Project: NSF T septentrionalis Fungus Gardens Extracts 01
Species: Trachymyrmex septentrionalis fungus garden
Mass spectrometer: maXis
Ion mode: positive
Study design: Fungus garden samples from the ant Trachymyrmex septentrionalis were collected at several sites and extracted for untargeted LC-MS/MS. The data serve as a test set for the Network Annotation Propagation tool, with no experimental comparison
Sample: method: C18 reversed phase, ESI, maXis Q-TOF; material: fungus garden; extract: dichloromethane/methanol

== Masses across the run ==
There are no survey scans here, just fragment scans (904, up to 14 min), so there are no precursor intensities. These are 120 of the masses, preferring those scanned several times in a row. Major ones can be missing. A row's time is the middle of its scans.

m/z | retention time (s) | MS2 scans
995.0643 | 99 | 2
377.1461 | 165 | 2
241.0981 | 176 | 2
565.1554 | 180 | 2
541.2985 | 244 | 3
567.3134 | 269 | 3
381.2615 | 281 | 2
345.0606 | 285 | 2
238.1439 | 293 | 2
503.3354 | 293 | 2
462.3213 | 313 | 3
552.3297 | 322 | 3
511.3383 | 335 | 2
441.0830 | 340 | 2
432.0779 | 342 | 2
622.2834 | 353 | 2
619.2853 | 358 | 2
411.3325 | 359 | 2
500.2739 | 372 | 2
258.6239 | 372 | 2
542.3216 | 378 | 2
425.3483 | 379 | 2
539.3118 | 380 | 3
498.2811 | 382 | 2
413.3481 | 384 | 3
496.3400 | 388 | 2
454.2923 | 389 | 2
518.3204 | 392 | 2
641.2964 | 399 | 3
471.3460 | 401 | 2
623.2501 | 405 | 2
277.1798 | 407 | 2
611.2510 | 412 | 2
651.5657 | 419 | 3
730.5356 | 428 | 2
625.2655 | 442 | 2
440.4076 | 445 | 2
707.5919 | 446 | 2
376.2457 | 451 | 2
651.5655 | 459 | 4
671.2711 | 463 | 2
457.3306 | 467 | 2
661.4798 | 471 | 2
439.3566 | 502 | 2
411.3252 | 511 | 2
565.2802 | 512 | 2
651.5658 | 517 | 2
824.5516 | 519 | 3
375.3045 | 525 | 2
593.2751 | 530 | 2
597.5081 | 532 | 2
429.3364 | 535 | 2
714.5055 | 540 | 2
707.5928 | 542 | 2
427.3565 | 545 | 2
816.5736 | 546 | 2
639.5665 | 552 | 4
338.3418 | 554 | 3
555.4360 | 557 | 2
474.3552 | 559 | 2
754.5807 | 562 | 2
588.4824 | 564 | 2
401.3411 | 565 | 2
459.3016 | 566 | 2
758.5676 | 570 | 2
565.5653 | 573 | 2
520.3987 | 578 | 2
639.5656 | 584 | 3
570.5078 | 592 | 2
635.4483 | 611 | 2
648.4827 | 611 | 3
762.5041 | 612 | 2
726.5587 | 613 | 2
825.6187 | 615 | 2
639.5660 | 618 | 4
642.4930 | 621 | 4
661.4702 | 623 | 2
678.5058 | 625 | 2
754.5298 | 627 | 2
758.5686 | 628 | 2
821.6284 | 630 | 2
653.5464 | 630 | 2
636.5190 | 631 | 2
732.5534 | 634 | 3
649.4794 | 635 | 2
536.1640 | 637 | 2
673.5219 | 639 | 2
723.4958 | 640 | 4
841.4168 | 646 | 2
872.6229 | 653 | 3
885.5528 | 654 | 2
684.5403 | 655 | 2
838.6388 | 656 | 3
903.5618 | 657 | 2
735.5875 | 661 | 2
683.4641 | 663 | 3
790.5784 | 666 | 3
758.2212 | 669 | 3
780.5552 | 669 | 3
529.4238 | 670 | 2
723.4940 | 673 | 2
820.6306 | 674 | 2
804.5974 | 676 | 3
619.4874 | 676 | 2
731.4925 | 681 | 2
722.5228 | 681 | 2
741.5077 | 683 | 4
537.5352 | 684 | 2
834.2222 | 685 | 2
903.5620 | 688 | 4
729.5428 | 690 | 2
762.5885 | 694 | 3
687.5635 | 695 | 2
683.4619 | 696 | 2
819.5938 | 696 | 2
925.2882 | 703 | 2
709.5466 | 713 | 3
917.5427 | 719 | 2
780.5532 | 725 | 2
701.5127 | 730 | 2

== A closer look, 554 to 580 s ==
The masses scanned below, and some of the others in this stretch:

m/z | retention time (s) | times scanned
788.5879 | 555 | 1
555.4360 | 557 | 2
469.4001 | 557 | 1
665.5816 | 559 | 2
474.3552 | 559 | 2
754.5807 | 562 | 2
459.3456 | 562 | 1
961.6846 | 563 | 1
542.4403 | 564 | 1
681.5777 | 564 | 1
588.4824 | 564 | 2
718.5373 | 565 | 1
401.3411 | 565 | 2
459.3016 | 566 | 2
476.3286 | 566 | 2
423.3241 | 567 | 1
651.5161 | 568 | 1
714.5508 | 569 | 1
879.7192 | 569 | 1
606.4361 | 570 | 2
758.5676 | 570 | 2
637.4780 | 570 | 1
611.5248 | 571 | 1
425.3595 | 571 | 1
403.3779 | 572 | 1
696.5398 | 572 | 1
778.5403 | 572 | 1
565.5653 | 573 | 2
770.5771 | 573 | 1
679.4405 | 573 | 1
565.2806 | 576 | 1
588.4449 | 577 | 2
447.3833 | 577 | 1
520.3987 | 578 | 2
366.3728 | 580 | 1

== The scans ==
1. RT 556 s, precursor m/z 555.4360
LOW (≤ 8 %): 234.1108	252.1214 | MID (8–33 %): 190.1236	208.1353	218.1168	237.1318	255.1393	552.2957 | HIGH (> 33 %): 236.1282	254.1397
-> Ion formula probably C31H59N2O6+. Another ion of the same compound would help confirm this. Estimated probability 0.63.
Peak assignments:
  218.1168 C13H16NO2+
  236.1282 C13H18NO3+
  254.1397 C13H20NO4+

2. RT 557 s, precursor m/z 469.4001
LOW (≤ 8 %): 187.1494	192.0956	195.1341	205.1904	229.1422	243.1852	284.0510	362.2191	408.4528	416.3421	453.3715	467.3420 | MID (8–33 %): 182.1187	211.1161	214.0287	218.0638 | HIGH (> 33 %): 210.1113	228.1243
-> Ion formula probably C27H53N2O4+. Another ion of the same compound would help confirm this.

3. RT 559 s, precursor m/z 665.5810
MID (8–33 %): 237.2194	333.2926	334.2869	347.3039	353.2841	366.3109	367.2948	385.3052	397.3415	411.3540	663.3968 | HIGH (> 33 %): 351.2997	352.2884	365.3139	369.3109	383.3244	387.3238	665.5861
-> Ion formula probably C40H77N2O5+. This scan alone may not settle the call. Estimated probability 0.87.
Peak assignments:
  334.2869 C22H38O2+•
  347.3039 C22H39N2O+
  351.2997 C21H39N2O2+
  352.2884 C24H36N2+•
  353.2841 C25H37O+
  367.2948 C21H39N2O3+
  369.3109 C21H41N2O3+
  385.3052 C21H41N2O4+
  397.3415 C23H45N2O3+
  665.5861 C40H77N2O5+ precursor

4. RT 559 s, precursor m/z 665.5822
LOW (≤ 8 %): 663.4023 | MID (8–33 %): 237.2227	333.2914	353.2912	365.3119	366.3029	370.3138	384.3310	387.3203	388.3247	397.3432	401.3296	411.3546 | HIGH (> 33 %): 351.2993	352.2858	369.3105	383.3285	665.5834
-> Ion formula probably C40H77N2O5+. This scan alone may not settle the call. Estimated probability 0.88.
Peak assignments:
  333.2914 C21H37N2O+
  351.2993 C21H39N2O2+
  352.2858 C21H38NO3+
  369.3105 C21H41N2O3+
  387.3203 C21H43N2O4+
  397.3432 C23H45N2O3+
  665.5834 C40H77N2O5+ precursor

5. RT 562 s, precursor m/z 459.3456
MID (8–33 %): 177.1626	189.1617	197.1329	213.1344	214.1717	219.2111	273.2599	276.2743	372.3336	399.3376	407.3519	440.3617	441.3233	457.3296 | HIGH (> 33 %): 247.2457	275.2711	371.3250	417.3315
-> Composition C29H47O4+; not identified further. This scan alone may not settle the call. Some main peaks are unassigned, so the spectrum may be mixed.

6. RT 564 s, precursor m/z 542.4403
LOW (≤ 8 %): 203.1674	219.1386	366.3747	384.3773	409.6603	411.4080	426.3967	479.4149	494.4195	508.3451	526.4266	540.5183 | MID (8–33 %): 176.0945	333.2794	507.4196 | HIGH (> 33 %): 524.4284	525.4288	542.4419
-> Ion formula probably C31H60NO6+. Estimated probability 0.54.
Peak assignments:
  219.1386 C14H19O2+
  494.4195 C30H56NO4+ loss of CH4O2
  524.4284 C31H58NO5+ loss of H2O
  542.4419 C31H60NO6+ precursor

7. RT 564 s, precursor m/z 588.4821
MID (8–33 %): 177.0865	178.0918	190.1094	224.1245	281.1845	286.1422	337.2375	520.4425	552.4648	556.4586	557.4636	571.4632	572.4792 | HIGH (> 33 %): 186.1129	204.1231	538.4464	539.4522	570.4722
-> Ion formula probably C33H66NO7+. Estimated probability 0.57.
Peak assignments:
  186.1129 C9H16NO3+
  204.1231 C9H18NO4+
  538.4464 C32H60NO5+
  556.4586 C32H62NO6+ loss of CH4O
  570.4722 C33H64NO6+ loss of H2O

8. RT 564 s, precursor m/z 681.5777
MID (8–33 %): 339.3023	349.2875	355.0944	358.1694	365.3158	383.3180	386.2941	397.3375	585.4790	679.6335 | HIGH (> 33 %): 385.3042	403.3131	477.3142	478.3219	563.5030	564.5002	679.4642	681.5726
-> Composition C40H77N2O6+; not identified further. This scan alone may not settle the call.

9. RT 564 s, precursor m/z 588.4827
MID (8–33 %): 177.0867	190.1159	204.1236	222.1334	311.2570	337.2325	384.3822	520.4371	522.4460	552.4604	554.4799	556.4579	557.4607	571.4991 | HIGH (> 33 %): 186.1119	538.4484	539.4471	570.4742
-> Ion formula probably C33H66NO7+. Estimated probability 0.57.
Peak assignments:
  186.1119 C9H16NO3+
  204.1236 C9H18NO4+
  222.1334 C9H20NO5+
  311.2570 C19H35O3+
  384.3822 C24H50NO2+
  520.4371 C32H58NO4+
  538.4484 C32H60NO5+
  552.4604 C33H62NO5+ loss of 2 H2O
  556.4579 C32H62NO6+ loss of CH4O
  570.4742 C33H64NO6+ loss of H2O

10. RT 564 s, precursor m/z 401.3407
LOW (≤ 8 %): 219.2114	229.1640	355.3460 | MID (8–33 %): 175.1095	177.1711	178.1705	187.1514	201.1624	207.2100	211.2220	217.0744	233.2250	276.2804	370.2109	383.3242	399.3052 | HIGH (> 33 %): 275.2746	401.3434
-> Likely formula C27H44O2 ([M+H]+, ion C27H45O2+).

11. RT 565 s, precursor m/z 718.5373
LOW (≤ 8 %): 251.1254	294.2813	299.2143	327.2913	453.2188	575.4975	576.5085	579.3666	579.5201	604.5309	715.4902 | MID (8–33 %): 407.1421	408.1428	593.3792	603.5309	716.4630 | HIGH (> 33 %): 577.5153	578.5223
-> PE 34:1, C39H76NO8P, [M+H]+; phosphatidylethanolamine by its class-specific fragments.
Peak assignments:
  576.5085 C33H71NO4P+
  604.5309 C38H70NO4+

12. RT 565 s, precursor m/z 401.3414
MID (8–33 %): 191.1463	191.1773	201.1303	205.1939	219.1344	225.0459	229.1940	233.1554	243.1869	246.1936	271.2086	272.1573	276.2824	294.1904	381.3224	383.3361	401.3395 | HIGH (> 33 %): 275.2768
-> Likely formula C27H44O2 ([M+H]+, ion C27H45O2+). Some main peaks are unassigned, so the spectrum may be mixed.

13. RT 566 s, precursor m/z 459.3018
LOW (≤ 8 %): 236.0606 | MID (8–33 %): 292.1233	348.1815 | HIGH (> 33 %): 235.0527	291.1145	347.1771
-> Likely formula C28H43O3P ([M+H]+, ion C28H44O3P+). Estimated probability 0.89. Likely class: Benzene and substituted derivatives.
Chance of each structure for C28H43O3P [M+H]+:
  0.49 bis(2,4-ditert-butylphenyl) hydrogen phosphite, CC(C)(C)c1ccc(OP(O)Oc2ccc(C(C)(C)C)cc2C(C)(C)C)c(C(C)(C)C)c1
  0.03 bis(3,5-ditert-butylphenyl) hydrogen phosphite, CC(C)(C)c1cc(OP(O)Oc2cc(C(C)(C)C)cc(C(C)(C)C)c2)cc(C(C)(C)C)c1
  0.03 bis(3,4-ditert-butylphenyl) hydrogen phosphite, CC(C)(C)c1ccc(OP(O)Oc2ccc(C(C)(C)C)c(C(C)(C)C)c2)cc1C(C)(C)C
  0.45 something else
Peak assignments:
  235.0527 C12H12O3P+
  291.1145 C16H20O3P+
  292.1233 C16H21O3P+•
  347.1771 C20H28O3P+

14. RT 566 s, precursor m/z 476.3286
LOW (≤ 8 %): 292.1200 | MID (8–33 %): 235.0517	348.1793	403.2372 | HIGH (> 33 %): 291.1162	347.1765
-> Elutes with scan 13, and the two masses fit one molecule, C28H43O3P, as [M+H]+ there and [M+NH4]+ here. So this ion is probably C28H47NO3P+.
Chance of each structure for C28H43O3P [M+NH4]+:
  0.28 bis(2,4-ditert-butylphenyl) hydrogen phosphite, CC(C)(C)c1ccc(OP(O)Oc2ccc(C(C)(C)C)cc2C(C)(C)C)c(C(C)(C)C)c1
  0.72 something else
Peak assignments:
  235.0517 C12H12O3P+
  347.1765 C20H28O3P+

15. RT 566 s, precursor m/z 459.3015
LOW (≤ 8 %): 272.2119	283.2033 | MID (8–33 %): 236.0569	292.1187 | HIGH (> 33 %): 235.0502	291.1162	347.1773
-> Ion formula probably C28H44O3P+. This scan alone may not settle the call.

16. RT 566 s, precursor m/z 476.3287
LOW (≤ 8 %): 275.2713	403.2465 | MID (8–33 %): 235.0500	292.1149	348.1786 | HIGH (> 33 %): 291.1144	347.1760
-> Elutes with scan 13, and the two masses fit one molecule, C28H43O3P, as [M+H]+ there and [M+NH4]+ here. Going by this scan only: Ion formula probably C30H42N3O2+. This scan alone may not settle the call. Estimated probability 0.78.
Peak assignments:
  347.1760 C22H23N2O2+

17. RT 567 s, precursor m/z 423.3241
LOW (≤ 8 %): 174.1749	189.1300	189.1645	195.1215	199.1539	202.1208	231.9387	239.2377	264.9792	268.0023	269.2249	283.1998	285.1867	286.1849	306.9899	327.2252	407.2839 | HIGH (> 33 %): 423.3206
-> Appears at about the same time as scan 10, and the two masses fit one molecule, C27H44O2, as [M+H]+ there and [M+Na]+ here. The ion is then C27H44NaO2+.

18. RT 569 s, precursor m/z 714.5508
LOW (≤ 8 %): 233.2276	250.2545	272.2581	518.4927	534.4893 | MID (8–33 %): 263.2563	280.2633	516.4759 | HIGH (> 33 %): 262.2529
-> Tentatively the lipid HexCer 34:2;O3 (C40H75NO9, [M+H]+). Estimated probability 0.53.
Peak assignments:
  262.2529 C18H32N+
  272.2581 C16H34NO2+
  280.2633 C18H34NO+
  516.4759 C34H62NO2+
  518.4927 C34H64NO2+
  534.4893 C34H64NO3+

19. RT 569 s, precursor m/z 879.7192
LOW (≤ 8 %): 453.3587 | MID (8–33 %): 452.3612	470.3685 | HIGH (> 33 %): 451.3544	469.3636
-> Ion formula probably C58H96NaO4+. Estimated probability 0.88. Likely class: Steroids and steroid derivatives.
Peak assignments:
  451.3544 C29H48NaO2+
  452.3612 C29H49NaO2+•
  469.3636 C29H50NaO3+

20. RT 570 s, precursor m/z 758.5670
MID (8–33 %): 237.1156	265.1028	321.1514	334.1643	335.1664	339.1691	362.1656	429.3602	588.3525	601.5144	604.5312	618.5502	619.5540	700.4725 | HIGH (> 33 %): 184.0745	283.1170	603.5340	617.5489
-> Composition C42H81NO8P+; not identified further. Estimated probability 0.93. Likely class: Glycerophospholipids.
Peak assignments:
  237.1156 C16H15NO+•
  334.1643 C18H24NO5+
  603.5340 C39H71O4+
  604.5312 C38H70NO4+
  617.5489 C40H73O4+

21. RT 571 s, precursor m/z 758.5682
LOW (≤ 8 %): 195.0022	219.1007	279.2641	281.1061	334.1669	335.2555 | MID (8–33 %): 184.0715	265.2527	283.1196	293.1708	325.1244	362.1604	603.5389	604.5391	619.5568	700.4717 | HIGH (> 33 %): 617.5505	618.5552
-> Composition C42H81NO8P+; not identified further. Estimated probability 0.99. Likely class: Glycerophospholipids.
Peak assignments:
  219.1007 C13H15O3+
  265.2527 C18H33O+
  283.1196 C17H17NO3+•
  604.5391 C39H72O4+•
  617.5505 C40H73O4+

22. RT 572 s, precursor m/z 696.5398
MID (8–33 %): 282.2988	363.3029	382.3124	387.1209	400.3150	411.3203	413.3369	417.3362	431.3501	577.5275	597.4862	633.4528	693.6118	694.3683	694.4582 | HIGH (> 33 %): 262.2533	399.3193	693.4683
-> Ion formula probably C40H74NO8+.

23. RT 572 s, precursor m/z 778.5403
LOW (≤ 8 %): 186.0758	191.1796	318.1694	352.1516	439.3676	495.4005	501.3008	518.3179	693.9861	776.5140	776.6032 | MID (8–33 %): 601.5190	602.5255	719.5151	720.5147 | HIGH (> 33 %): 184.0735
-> Lipid: PC 36:6 (C44H76NO8P, [M+H]+).
Peak assignments:
  184.0735 C5H15NO4P+
  191.1796 C14H23+
  318.1694 C18H24NO4+
  352.1516 C14H27NO7P+
  601.5190 C39H69O4+

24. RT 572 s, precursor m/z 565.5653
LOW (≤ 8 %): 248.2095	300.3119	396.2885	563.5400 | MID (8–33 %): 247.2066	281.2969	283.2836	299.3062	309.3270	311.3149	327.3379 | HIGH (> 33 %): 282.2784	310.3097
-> [M+H]+ of C36H72N2O2; probably N-[2-(hexadecanoylamino)ethyl]octadecanamide, CCCCCCCCCCCCCCCCCC(=O)NCCNC(=O)CCCCCCCCCCCCCCC or a near isomer. Estimated probability 0.71.
Peak assignments:
  247.2066 C17H27O+
  282.2784 C18H36NO+
  299.3062 C18H39N2O+
  309.3270 C20H41N2+
  310.3097 C20H40NO+
  327.3379 C20H43N2O+

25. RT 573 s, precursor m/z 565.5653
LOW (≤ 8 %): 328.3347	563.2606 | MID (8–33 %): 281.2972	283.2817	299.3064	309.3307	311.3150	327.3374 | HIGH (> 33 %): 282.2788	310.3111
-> [M+H]+ of C36H72N2O2; probably N-[2-(hexadecanoylamino)ethyl]octadecanamide, CCCCCCCCCCCCCCCCCC(=O)NCCNC(=O)CCCCCCCCCCCCCCC or a near isomer. Estimated probability 0.71.
Peak assignments:
  282.2788 C18H36NO+
  299.3064 C18H39N2O+
  310.3111 C20H40NO+
  327.3374 C20H43N2O+

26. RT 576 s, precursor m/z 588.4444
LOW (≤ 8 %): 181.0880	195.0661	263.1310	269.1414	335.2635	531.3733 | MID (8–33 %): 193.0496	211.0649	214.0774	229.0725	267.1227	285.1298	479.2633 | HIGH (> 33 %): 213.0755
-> Ion formula probably C32H62NO8+. Another ion of the same compound would help confirm this. Estimated probability 0.59.
Peak assignments:
  193.0496 C10H9O4+
  213.0755 C10H13O5+
  267.1227 C14H19O5+

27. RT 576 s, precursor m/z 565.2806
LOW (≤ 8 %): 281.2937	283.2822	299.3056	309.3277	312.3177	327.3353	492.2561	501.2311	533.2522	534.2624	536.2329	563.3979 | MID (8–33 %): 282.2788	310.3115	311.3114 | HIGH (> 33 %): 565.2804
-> Likely formula C34H36N4O4 ([M+H]+, ion C34H37N4O4+).

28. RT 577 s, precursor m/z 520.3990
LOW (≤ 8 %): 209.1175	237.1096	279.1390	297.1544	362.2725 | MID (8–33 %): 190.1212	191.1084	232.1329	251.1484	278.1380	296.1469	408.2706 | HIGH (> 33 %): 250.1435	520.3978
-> Ion formula probably C31H54NO5+. This scan alone may not settle the call. Estimated probability 0.79.
Peak assignments:
  209.1175 C12H17O3+
  232.1329 C14H18NO2+
  250.1435 C14H20NO3+
  278.1380 C15H20NO4+
  520.3978 C31H54NO5+ precursor

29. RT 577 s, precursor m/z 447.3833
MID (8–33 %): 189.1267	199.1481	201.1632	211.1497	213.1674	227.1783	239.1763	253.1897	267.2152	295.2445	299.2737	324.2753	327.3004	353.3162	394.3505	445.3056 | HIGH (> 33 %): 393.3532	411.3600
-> Ion formula probably C29H51O3+.

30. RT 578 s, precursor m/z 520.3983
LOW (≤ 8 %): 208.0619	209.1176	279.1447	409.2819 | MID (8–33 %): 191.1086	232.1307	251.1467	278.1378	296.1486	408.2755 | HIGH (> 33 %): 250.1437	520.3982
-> Ion formula probably C31H54NO5+. This scan alone may not settle the call. Estimated probability 0.77.
Peak assignments:
  209.1176 C12H17O3+
  250.1437 C14H20NO3+
  278.1378 C15H20NO4+
  296.1486 C15H22NO5+
  408.2755 C23H38NO5+
  520.3982 C31H54NO5+ precursor

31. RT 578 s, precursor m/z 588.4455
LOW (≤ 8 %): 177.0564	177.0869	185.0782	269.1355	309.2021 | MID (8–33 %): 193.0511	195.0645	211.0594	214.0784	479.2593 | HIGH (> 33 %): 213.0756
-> Ion formula probably C32H62NO8+. Another ion of the same compound would help confirm this. Estimated probability 0.75.
Peak assignments:
  195.0645 C10H11O4+
  211.0594 C10H11O5+
  213.0756 C10H13O5+

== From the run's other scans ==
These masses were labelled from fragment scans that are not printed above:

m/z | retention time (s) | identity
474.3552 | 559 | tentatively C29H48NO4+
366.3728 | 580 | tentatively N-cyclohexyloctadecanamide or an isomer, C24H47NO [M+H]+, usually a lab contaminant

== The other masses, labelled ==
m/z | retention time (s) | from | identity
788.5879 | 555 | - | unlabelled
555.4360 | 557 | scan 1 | tentatively C31H59N2O6+
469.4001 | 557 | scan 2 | tentatively C27H53N2O4+
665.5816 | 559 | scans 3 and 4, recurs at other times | tentatively C40H77N2O5+ (perhaps background, or a peak's tail)
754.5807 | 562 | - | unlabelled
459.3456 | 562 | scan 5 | probably C29H47O4+ (the spectrum may be mixed)
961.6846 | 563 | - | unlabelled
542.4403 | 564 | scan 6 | tentatively C31H60NO6+
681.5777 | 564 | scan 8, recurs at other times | probably C40H77N2O6+ (perhaps background, or a peak's tail)
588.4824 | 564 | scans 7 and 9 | tentatively C33H66NO7+
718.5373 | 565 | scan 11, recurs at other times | PE 34:1, C39H76NO8P [M+H]+ (perhaps background, or a peak's tail)
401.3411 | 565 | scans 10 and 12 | probably C27H44O2 [M+H]+
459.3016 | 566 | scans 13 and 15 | probably C28H43O3P [M+H]+
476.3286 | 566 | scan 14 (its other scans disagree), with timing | probably [M+NH4]+ of the molecule that gives 459.3016 (C28H43O3P)
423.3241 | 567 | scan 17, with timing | probably [M+Na]+ of the molecule that gives 401.3411 (C27H44O2)
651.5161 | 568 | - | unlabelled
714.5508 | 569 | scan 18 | tentatively HexCer 34:2;O3, C40H75NO9 [M+H]+
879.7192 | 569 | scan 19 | tentatively C58H96NaO4+
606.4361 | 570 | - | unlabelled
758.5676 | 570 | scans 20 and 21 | C42H81NO8P+
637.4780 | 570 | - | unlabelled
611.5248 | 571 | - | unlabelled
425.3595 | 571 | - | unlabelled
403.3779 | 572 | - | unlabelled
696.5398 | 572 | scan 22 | tentatively C40H74NO8+
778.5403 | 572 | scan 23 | PC 36:6, C44H76NO8P [M+H]+
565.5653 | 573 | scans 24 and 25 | likely N-[2-(hexadecanoylamino)ethyl]octadecanamide or an isomer, C36H72N2O2 [M+H]+, usually a lab contaminant
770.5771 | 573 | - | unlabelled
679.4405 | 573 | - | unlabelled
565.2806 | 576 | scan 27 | probably C34H36N4O4 [M+H]+
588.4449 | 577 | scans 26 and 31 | tentatively C32H62NO8+
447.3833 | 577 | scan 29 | tentatively C29H51O3+
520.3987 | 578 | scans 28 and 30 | tentatively C31H54NO5+

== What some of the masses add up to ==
- At 565 s, 2 masses probably come from one molecule, C27H44O2: 401.3411 [M+H]+ and 423.3241 [M+Na]+.
- At 566 s, 2 masses probably come from one molecule, C28H43O3P: 459.3016 [M+H]+ and 476.3286 [M+NH4]+.